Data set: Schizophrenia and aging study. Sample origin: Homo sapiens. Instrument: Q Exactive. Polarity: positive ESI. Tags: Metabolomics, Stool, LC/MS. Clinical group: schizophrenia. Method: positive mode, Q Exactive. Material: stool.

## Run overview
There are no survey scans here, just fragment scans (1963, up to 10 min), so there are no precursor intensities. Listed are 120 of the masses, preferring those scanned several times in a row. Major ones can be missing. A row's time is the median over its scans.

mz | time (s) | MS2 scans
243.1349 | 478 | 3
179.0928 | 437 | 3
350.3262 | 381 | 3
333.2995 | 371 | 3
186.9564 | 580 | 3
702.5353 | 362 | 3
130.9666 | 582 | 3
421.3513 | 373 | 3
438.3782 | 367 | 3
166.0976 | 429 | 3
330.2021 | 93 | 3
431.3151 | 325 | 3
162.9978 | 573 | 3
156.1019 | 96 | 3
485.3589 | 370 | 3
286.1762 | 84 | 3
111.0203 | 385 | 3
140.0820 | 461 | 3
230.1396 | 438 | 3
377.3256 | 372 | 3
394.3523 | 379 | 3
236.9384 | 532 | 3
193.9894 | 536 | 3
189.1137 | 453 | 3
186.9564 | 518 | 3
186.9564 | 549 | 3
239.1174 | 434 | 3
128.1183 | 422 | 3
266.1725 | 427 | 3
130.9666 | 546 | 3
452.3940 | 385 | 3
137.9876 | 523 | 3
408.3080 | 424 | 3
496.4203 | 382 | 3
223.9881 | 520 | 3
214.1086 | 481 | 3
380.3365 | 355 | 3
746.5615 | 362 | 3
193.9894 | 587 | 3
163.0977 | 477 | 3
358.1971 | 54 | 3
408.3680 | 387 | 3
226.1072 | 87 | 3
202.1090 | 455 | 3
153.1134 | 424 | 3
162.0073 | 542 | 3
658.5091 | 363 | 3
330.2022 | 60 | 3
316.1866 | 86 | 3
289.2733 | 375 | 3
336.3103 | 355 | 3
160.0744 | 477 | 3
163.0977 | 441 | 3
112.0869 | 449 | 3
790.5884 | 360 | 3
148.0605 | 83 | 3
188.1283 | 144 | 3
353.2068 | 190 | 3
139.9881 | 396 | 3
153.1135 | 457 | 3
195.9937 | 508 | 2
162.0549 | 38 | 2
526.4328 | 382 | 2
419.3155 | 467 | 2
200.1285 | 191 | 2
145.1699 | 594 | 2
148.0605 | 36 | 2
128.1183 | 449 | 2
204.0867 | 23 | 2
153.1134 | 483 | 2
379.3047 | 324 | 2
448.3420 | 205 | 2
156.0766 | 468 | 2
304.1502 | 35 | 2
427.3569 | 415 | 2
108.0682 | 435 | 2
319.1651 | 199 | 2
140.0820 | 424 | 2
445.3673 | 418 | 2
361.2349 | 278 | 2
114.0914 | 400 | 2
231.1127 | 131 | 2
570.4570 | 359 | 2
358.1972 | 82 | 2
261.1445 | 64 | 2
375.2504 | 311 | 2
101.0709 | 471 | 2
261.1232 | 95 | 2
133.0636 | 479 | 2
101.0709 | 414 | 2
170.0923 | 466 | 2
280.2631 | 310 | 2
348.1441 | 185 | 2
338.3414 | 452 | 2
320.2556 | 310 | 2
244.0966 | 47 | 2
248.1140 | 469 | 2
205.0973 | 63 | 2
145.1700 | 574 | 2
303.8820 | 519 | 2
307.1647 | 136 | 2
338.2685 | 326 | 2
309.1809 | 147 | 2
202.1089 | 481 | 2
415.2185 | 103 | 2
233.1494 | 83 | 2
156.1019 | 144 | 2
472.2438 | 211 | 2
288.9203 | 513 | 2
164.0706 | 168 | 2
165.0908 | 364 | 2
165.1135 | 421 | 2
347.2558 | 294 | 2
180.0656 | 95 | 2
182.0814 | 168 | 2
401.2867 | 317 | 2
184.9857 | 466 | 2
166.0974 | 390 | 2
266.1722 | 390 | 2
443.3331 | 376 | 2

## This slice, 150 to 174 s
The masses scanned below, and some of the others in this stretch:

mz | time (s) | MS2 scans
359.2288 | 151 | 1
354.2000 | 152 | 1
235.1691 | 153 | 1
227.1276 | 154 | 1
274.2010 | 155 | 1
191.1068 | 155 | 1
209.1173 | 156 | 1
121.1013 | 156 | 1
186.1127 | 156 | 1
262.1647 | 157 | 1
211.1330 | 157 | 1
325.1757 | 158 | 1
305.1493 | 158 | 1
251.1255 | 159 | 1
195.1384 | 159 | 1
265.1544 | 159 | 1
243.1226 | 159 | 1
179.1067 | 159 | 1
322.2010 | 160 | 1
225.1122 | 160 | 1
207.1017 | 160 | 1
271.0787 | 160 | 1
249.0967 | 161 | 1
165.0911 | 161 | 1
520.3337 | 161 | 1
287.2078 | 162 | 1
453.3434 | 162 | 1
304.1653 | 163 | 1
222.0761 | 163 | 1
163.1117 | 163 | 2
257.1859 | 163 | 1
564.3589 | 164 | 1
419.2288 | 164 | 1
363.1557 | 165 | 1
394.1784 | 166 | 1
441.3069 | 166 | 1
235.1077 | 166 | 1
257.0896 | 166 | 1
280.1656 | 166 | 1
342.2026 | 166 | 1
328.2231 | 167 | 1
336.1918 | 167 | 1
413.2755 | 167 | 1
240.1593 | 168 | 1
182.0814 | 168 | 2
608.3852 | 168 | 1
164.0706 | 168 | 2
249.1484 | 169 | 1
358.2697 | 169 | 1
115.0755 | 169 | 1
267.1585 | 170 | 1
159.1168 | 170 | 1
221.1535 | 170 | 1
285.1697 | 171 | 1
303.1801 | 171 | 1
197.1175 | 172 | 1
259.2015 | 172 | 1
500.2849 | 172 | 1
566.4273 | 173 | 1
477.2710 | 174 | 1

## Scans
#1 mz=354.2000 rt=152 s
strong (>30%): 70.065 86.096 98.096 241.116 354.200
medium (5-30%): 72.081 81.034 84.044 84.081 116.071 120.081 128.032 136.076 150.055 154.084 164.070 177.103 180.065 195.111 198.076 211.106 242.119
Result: Ion C15H29N3NaO5+, likely [M+Na]+ of C15H29N3O5; structure open. Estimated probability 0.87.
Peak assignments: 70.065: C4H8N+; 72.081: C4H10N+; 81.034: C5H5O+; 84.044: C4H6NO+; 84.081: C5H10N+; 86.096: C5H12N+; 98.096: C6H12N+; 116.071: C5H10NO2+; 120.081: C8H10N+; 128.032: C3H7NNaO3+; 136.076: C8H10NO+; 150.055: C8H8NO2+; 154.084: C6H13NNaO2+; 164.070: C9H10NO2+; 177.103: C10H13N2O+; 180.065: C9H10NO3+; 195.111: C8H16N2NaO2+; 198.076: C9H12NO4+; 211.106: C8H16N2NaO3+; 241.116: C9H18N2NaO4+; 354.200: C15H29N3NaO5+ precursor

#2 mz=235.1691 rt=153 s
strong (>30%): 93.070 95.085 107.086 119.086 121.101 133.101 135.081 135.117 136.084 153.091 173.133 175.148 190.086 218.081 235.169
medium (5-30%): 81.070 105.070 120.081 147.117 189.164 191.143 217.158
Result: Losses from the precursor: H2O to 217.158, CH2O2 to 189.164, C2H4O2 to 175.148. Small ions: 173.133 C13H17+, 147.117 C11H15+, 135.117 C10H15+, 135.081 C9H11O+, 133.101 C10H13+, 121.101 C9H13+, 119.086 C9H11+, 107.086 C8H11+, 105.070 C8H9+, 95.085 C7H11+, 93.070 C7H9+, 81.070 C6H9+. No formula scored well. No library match.

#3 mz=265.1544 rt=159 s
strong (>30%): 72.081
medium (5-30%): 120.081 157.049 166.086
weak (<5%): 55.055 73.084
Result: Putatively Valylphenylalanine (C14H20N2O3, [M+H]+): CC(C)C(N)C(=O)NC(Cc1ccccc1)C(=O)O.
Peak assignments: 55.055: C4H7+; 72.081: C4H10N+ valine immonium; 120.081: C8H10N+ phenylalanine immonium; 166.086: C9H12NO2+ from *NC(Cc1ccccc1)C(=O)O

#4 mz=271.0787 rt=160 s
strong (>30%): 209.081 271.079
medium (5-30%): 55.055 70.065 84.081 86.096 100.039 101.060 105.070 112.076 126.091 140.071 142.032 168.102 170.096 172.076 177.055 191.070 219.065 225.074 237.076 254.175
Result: Losses from the precursor: CH2O2 to 225.074. Small ions: 140.071 C7H10NO2+, 112.076 C6H10NO+, 105.070 C8H9+, 101.060 C5H9O2+, 100.039 C4H6NO2+, 84.081 C5H10N+, 70.065 C4H8N+, 55.055 C4H7+. Commonly read as 84.081 (lysine or pipecolate immonium), 70.065 (proline immonium), though other structures fit. No formula scored well. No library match.

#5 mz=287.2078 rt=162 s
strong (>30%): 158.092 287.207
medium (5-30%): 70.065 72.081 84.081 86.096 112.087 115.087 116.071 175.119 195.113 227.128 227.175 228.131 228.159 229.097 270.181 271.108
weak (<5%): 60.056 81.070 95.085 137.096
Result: C13H26N4O3, [M+H]+: CCCCCCC(=O)NC(CCCN=C(N)N)C(=O)O or an isomer (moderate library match).
Peak assignments: 70.065: C4H8N+; 72.081: C4H10N+; 95.085: C7H11+; 112.087: C5H10N3+; 115.087: C5H11N2O+; 116.071: C5H10NO2+; 158.092: C6H12N3O2+; 175.119: C6H15N4O2+; 227.175: C12H23N2O2+ loss of CH4N2O; 228.159: C12H22NO3+ loss of CH5N3; 270.181: C13H24N3O3+ loss of NH3; 287.207: C13H27N4O3+ precursor

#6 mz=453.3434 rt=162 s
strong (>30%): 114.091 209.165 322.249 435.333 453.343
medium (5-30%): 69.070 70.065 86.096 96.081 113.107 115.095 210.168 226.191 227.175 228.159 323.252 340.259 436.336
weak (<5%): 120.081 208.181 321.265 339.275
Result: Composition C24H45N4O4+; not identified further. Estimated probability 0.99.
Peak assignments: 69.070: C5H9+; 70.065: C4H8N+; 86.096: C5H12N+; 96.081: C6H10N+; 113.107: C6H13N2+; 114.091: C6H12NO+; 120.081: C8H10N+; 208.181: C12H22N3+; 209.165: C12H21N2O+; 226.191: C12H24N3O+; 227.175: C12H23N2O2+; 228.159: C12H22NO3+; 321.265: C18H33N4O+; 322.249: C18H32N3O2+; 339.275: C18H35N4O2+; 340.259: C18H34N3O3+; 435.333: C24H43N4O3+ loss of H2O; 453.343: C24H45N4O4+ precursor

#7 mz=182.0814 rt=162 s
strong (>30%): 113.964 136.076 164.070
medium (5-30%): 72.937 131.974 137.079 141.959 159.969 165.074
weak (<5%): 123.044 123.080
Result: Ion C9H12NO3+, likely [M+H]+ of C9H11NO3; structure open. Estimated probability 0.90.
Peak assignments: 123.044: C7H7O2+ loss of C2H5NO; 123.080: C8H11O+ loss of CHNO2; 136.076: C8H10NO+ loss of CH2O2; 164.070: C9H10NO2+ loss of H2O

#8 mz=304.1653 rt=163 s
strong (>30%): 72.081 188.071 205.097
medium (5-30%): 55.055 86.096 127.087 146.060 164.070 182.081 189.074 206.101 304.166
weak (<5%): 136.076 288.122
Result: Val-trp, C16H21N3O3, [M+H]+, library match (level 2). SMILES CC(C)C(N)C(=O)NC(Cc1c[nH]c2ccccc12)C(=O)O.
Peak assignments: 55.055: C4H7+; 72.081: C4H10N+ valine immonium; 86.096: C5H12N+; 127.087: C6H11N2O+; 136.076: C8H10NO+; 146.060: C9H8NO+; 188.071: C11H10NO2+ from *C(Cc1c[nH]c2ccccc12)C(=O)O; 205.097: C11H13N2O2+ from *NC(Cc1c[nH]c2ccccc12)C(=O)O; 304.166: C16H22N3O3+ precursor

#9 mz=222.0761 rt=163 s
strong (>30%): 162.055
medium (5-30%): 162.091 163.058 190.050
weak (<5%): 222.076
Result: Ion C11H12NO4+, likely [M+H]+ of C11H11NO4; structure open. Estimated probability 0.92.
Possible structures for C11H11NO4 [M+H]+ (probability): Methyl 5-hydroxyoxindole-3-acetate, COC(=O)CC1C(=O)Nc2ccc(O)cc21, p=0.12; none of these, p=0.88
Peak assignments: 162.055: C9H8NO2+ loss of C2H4O2; 190.050: C10H8NO3+ loss of CH4O; 222.076: C11H12NO4+ precursor

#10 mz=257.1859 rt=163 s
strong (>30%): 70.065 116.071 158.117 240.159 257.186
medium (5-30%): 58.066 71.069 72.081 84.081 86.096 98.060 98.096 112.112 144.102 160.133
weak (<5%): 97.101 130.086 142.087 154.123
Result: Ion C13H25N2O3+, likely [M+H]+ of C13H24N2O3; structure open. Estimated probability 0.92.
Peak assignments: 58.066: C3H8N+; 70.065: C4H8N+; 72.081: C4H10N+; 84.081: C5H10N+; 86.096: C5H12N+; 97.101: C7H13+; 98.060: C5H8NO+; 98.096: C6H12N+; 112.112: C7H14N+; 116.071: C5H10NO2+; 130.086: C6H12NO2+; 142.087: C7H12NO2+; 144.102: C7H14NO2+; 154.123: C9H16NO+; 158.117: C8H16NO2+ loss of C5H9NO; 160.133: C8H18NO2+ loss of C5H7NO; 240.159: C13H22NO3+ loss of NH3; 257.186: C13H25N2O3+ precursor

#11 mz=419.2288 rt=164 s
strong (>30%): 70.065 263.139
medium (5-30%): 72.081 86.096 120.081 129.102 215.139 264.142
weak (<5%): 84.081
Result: Tentative composition C21H31N4O5+. Estimated probability 0.68.
Possible structures for C21H30N4O5 [M+H]+ (probability): CC(C)C(NC(=O)CN)C(=O)N1CCCC1C(=O)NC(Cc1ccccc1)C(=O)O (in silico), p=0.20; none of these, p=0.80
Peak assignments: 70.065: C4H8N+; 72.081: C4H10N+; 84.081: C5H10N+; 86.096: C5H12N+; 120.081: C8H10N+; 129.102: C6H13N2O+; 215.139: C10H19N2O3+; 263.139: C14H19N2O3+

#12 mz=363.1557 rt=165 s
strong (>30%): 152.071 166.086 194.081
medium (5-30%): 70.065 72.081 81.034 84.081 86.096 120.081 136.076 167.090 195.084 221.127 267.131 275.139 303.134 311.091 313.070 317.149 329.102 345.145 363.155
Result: Ion C18H23N2O6+, likely [M+H]+ of C18H22N2O6; structure open. Estimated probability 0.94.
Peak assignments: 70.065: C4H8N+; 72.081: C4H10N+; 81.034: C5H5O+; 84.081: C5H10N+; 86.096: C5H12N+; 120.081: C8H10N+; 136.076: C8H10NO+; 152.071: C8H10NO2+; 166.086: C9H12NO2+; 194.081: C10H12NO3+; 275.139: C15H19N2O3+ loss of C3H4O3; 303.134: C16H19N2O4+ loss of C2H4O2; 317.149: C17H21N2O4+ loss of CH2O2; 345.145: C18H21N2O5+ loss of H2O; 363.155: C18H23N2O6+ precursor

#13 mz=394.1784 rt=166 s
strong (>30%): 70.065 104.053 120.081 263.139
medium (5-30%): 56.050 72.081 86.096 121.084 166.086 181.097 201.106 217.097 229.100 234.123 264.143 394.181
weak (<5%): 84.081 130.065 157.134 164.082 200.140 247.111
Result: Ion C19H28N3O4S+, likely [M+H]+ of C19H27N3O4S; structure open. Estimated probability 0.76.
Possible structures for C19H27N3O4S [M+H]+ (probability): Met-Pro-Phe, CSCCC(N)C(=O)N1CCCC1C(=O)NC(Cc1ccccc1)C(=O)O, p=0.47; Met-Phe-Pro, CSCCC(N)C(=O)NC(Cc1ccccc1)C(=O)N1CCCC1C(=O)O, p=0.04; none of these, p=0.49
Peak assignments: 56.050: C3H6N+; 70.065: C4H8N+; 72.081: C4H10N+; 84.081: C5H10N+; 86.096: C5H12N+; 104.053: C4H10NS+; 120.081: C8H10N+; 130.065: C9H8N+; 157.134: C8H17N2O+; 164.082: C8H10N3O+; 166.086: C9H12NO2+; 181.097: C9H13N2O2+; 200.140: C9H18N3O2+; 201.106: C9H17N2OS+; 217.097: C12H13N2O2+; 229.100: C10H17N2O2S+; 234.123: C12H16N3O2+; 263.139: C14H19N2O3+; 394.181: C19H28N3O4S+ precursor

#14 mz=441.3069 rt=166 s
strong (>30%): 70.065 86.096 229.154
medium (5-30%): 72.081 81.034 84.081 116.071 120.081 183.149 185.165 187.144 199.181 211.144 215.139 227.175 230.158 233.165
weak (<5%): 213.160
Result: Ion C22H41N4O5+, likely [M+H]+ of C22H40N4O5; structure open. Estimated probability 0.96.
Peak assignments: 70.065: C4H8N+; 72.081: C4H10N+; 81.034: C5H5O+; 84.081: C5H10N+; 86.096: C5H12N+; 116.071: C5H10NO2+; 120.081: C8H10N+; 183.149: C10H19N2O+; 185.165: C10H21N2O+; 187.144: C9H19N2O2+; 199.181: C11H23N2O+; 211.144: C11H19N2O2+; 213.160: C11H21N2O2+; 215.139: C10H19N2O3+; 227.175: C12H23N2O2+; 229.154: C11H21N2O3+; 233.165: C14H21N2O+

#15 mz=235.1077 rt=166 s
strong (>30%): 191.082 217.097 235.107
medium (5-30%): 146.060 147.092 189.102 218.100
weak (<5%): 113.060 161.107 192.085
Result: Composition C12H15N2O3+; not identified further. Estimated probability 1.00.
Peak assignments: 113.060: C6H9O2+; 146.060: C9H8NO+ loss of C3H7NO2; 147.092: C9H11N2+ loss of C3H4O3; 161.107: C10H13N2+ loss of C2H2O3; 189.102: C11H13N2O+ loss of CH2O2; 191.082: C10H11N2O2+ loss of C2H4O; 217.097: C12H13N2O2+ loss of H2O; 235.107: C12H15N2O3+ precursor

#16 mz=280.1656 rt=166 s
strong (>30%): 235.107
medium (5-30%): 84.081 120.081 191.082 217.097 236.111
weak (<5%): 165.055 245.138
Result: Tentative composition C14H22N3O3+. Estimated probability 0.66.
Peak assignments: 84.081: C5H10N+; 120.081: C8H10N+; 165.055: C9H9O3+; 191.082: C10H11N2O2+ loss of C4H11NO; 217.097: C12H13N2O2+; 235.107: C12H15N2O3+ loss of C2H7N

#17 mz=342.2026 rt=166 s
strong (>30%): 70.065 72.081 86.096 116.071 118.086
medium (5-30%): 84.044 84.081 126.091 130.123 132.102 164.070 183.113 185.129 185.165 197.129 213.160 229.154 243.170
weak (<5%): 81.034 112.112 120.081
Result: Tentative composition C16H28N3O5+. Another ion of the same compound would help confirm this. Estimated probability 0.63.
Peak assignments: 70.065: C4H8N+; 72.081: C4H10N+; 81.034: C5H5O+; 84.044: C4H6NO+; 84.081: C5H10N+; 86.096: C5H12N+; 112.112: C7H14N+; 116.071: C5H10NO2+; 118.086: C5H12NO2+; 120.081: C8H10N+; 126.091: C7H12NO+; 130.123: C7H16NO+; 132.102: C6H14NO2+; 164.070: C9H10NO2+; 183.113: C9H15N2O2+; 185.129: C9H17N2O2+; 185.165: C10H21N2O+; 197.129: C10H17N2O2+; 213.160: C11H21N2O2+; 229.154: C11H21N2O3+; 243.170: C12H23N2O3+ loss of C4H5NO2

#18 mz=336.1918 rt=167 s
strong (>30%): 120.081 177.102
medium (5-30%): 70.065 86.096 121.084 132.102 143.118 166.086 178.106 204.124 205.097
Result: [M+H]+ of C17H25N3O4; a weak lead is Gly-Leu-Phe, CC(C)CC(NC(=O)CN)C(=O)NC(Cc1ccccc1)C(=O)O or something close to it. Estimated probability 0.51.
Possible structures for C17H25N3O4 [M+H]+ (probability): Gly-Leu-Phe, CC(C)CC(NC(=O)CN)C(=O)NC(Cc1ccccc1)C(=O)O, p=0.29; Gly-Phe-Leu, CC(C)CC(NC(=O)C(Cc1ccccc1)NC(=O)CN)C(=O)O, p=0.05; Gly-Phe-Ile, CCC(C)C(NC(=O)C(Cc1ccccc1)NC(=O)CN)C(=O)O, p=0.05; Gly-Ile-Phe, CCC(C)C(NC(=O)CN)C(=O)NC(Cc1ccccc1)C(=O)O, p=0.05; none of these, p=0.56
Peak assignments: 70.065: C4H8N+; 86.096: C5H12N+; 120.081: C8H10N+; 132.102: C6H14NO2+; 143.118: C7H15N2O+; 166.086: C9H12NO2+; 177.102: C10H13N2O+; 205.097: C11H13N2O2+

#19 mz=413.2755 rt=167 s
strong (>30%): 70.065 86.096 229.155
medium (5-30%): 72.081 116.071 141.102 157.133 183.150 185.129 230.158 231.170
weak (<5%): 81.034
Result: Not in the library, but it fragments like diprotin A (CCC(C)C(N)C(=O)N1CCCC1C(=O)NC(C(=O)O)C(C)CC) offset by +71.0371 = +C3H5NO. (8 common, 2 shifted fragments) That gives C20H36N4O5 ([M+H]+). The link is tentative.
Peak assignments: 70.065: C4H8N+; 72.081: C4H10N+; 86.096: C5H12N+; 116.071: C5H10NO2+; 141.102: C7H13N2O+; 157.133: C8H17N2O+; 183.150: C10H19N2O+; 229.155: C11H21N2O3+

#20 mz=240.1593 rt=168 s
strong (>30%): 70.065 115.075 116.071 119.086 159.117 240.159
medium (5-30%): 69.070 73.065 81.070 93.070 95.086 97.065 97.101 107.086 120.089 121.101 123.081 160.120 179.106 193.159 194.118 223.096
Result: Appears at about the same time as scan 10, and together they fit one molecule, C13H24N2O3, as [M+H]+ there and [M+H-NH3]+ here. So this ion is probably C13H22NO3+.
Peak assignments: 69.070: C5H9+; 70.065: C4H8N+; 73.065: C4H9O+; 81.070: C6H9+; 93.070: C7H9+; 95.086: C7H11+; 97.065: C6H9O+; 97.101: C7H13+; 107.086: C8H11+; 115.075: C6H11O2+; 116.071: C5H10NO2+; 119.086: C9H11+; 121.101: C9H13+; 123.081: C8H11O+; 159.117: C12H15+; 179.106: C11H15O2+ loss of C2H7NO; 194.118: C11H16NO2+ loss of C2H6O; 240.159: C13H22NO3+ precursor

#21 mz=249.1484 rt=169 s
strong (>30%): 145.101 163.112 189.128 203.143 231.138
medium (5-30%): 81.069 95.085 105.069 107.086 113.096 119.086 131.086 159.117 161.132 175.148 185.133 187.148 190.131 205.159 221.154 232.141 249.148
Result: Composition C15H21O3+; not identified further. Estimated probability 1.00.
Peak assignments: 81.069: C6H9+; 95.085: C7H11+; 105.069: C8H9+; 107.086: C8H11+; 113.096: C7H13O+; 119.086: C9H11+; 131.086: C10H11+; 145.101: C11H13+; 159.117: C12H15+ loss of C3H6O3; 161.132: C12H17+ loss of C3H4O3; 163.112: C11H15O+ loss of C4H6O2; 175.148: C13H19+ loss of C2H2O3; 185.133: C14H17+ loss of CH2O2 + H2O; 187.148: C14H19+ loss of CH2O3; 189.128: C13H17O+ loss of C2H4O2; 203.143: C14H19O+ loss of CH2O2; 205.159: C14H21O+ loss of CO2; 221.154: C14H21O2+ loss of CO; 231.138: C15H19O2+ loss of H2O; 249.148: C15H21O3+ precursor

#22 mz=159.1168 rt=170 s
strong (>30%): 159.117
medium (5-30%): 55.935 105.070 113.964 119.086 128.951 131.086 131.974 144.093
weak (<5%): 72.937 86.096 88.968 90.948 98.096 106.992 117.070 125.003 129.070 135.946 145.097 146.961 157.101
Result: Losses from the precursor: C2H4 to 131.086, C3H6 to 117.070. Small ions: 157.101 C12H13+, 131.086 C10H11+, 129.070 C10H9+, 119.086 C9H11+, 117.070 C9H9+, 105.070 C8H9+. No formula scored well. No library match.

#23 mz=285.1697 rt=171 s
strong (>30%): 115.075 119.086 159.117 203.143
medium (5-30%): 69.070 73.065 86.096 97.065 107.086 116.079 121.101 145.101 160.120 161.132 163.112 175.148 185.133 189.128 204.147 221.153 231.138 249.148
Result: Composition C15H25O5+; not identified further. Estimated probability 0.99.
Peak assignments: 69.070: C5H9+; 73.065: C4H9O+; 97.065: C6H9O+; 107.086: C8H11+; 115.075: C6H11O2+; 119.086: C9H11+; 121.101: C9H13+; 145.101: C11H13+; 159.117: C12H15+; 161.132: C12H17+; 163.112: C11H15O+; 175.148: C13H19+; 185.133: C14H17+; 189.128: C13H17O+; 203.143: C14H19O+; 221.153: C14H21O2+ loss of CH2O2 + H2O; 231.138: C15H19O2+ loss of 3 H2O; 249.148: C15H21O3+ loss of 2 H2O

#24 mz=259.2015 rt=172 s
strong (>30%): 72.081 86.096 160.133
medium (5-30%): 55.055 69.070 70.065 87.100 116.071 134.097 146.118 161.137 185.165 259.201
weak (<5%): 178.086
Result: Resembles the [M+H]+ spectrum of H-Leu-Ile-OH (CCC(C)C(NC(=O)C(N)CC(C)C)C(=O)O, m/z 245.1860); the precursor differs by +CH2. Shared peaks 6, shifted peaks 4. Ion C13H27N2O3+, neutral C13H26N2O3. Likely change: one more CH2 (methylated form or homolog). Treat the relationship as a lead only.
Peak assignments: 55.055: C4H7+; 69.070: C5H9+; 70.065: C4H8N+; 72.081: C4H10N+; 86.096: C5H12N+; 116.071: C5H10NO2+; 134.097: C9H12N+; 146.118: C7H16NO2+; 160.133: C8H18NO2+ loss of C5H9NO; 185.165: C10H21N2O+ loss of C3H6O2; 259.201: C13H27N2O3+ precursor

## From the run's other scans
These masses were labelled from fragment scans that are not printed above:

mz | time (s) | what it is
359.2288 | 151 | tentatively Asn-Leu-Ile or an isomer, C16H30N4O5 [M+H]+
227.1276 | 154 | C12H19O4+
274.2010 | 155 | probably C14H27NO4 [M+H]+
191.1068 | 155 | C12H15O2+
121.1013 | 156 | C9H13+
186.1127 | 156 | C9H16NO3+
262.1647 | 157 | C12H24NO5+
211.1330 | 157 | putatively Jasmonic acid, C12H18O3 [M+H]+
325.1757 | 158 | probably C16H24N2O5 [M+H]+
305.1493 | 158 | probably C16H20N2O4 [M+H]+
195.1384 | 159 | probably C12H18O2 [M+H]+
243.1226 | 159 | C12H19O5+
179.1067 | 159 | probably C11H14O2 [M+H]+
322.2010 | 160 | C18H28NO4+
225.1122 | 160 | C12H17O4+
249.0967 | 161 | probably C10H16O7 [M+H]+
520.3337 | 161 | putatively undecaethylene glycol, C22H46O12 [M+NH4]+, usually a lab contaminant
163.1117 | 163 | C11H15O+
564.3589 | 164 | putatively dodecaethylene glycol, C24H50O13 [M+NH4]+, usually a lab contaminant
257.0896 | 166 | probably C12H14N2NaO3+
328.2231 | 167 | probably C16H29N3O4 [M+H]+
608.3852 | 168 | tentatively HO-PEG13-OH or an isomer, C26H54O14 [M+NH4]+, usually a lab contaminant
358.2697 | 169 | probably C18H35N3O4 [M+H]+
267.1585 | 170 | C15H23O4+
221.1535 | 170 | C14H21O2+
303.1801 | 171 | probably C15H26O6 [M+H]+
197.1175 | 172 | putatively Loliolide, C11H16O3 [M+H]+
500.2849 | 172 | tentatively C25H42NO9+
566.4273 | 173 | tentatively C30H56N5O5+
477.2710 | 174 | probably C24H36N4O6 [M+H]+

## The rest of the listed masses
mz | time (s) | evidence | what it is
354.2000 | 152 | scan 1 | probably C15H29N3O5 [M+Na]+
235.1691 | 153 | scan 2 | unlabelled
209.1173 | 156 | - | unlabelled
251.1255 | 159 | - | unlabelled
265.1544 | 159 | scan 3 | putatively Valylphenylalanine, C14H20N2O3 [M+H]+
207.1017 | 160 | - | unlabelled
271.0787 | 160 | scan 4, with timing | probably [M+Na]+ of the molecule that gives 249.0967 (C10H16O7)
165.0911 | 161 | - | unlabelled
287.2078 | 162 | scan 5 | tentatively CCCCCCC(=O)NC(CCCN=C(N)N)C(=O)O or an isomer, C13H26N4O3 [M+H]+
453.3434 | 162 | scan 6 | C24H45N4O4+
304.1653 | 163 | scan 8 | putatively Val-trp, C16H21N3O3 [M+H]+
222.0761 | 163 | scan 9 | probably C11H11NO4 [M+H]+
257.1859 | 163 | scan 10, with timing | probably [M+NH4]+ of the molecule that gives 240.1593 (C13H21NO3)
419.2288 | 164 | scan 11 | tentatively C21H31N4O5+
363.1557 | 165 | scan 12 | probably C18H22N2O6 [M+H]+
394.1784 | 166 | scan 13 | probably C19H27N3O4S [M+H]+
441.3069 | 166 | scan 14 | probably C22H40N4O5 [M+H]+
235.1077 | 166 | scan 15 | C12H15N2O3+
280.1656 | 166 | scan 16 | tentatively C14H22N3O3+
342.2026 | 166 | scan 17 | tentatively C16H28N3O5+
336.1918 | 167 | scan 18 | tentatively Gly-Leu-Phe or an isomer, C17H25N3O4 [M+H]+
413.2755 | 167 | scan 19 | probably C20H36N4O5 [M+H]+
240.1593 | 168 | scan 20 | probably C13H21NO3 [M+H]+
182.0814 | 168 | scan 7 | probably C9H11NO3 [M+H]+
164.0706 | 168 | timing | probably [M+H-H2O]+ of the molecule that gives 182.0814 (C9H11NO3)
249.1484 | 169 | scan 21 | C15H21O3+
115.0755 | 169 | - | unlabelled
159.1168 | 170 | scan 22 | unlabelled
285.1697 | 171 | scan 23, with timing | probably [M+H-H2O]+ of the molecule that gives 303.1801 (C15H26O6)
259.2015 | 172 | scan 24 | probably C13H26N2O3 [M+H]+

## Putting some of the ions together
- At 161 s, 2 masses probably come from one molecule, C10H16O7: 249.0967 [M+H]+ and 271.0787 [M+Na]+.
- At 168 s, 2 masses probably come from one molecule, C13H21NO3: 240.1593 [M+H]+ and 257.1859 [M+NH4]+.
- At 168 s, 2 masses probably come from one molecule, C9H11NO3: 182.0814 [M+H]+ and 164.0706 [M+H-H2O]+.
- At 171 s, 2 masses probably come from one molecule, C15H26O6: 303.1801 [M+H]+ and 285.1697 [M+H-H2O]+.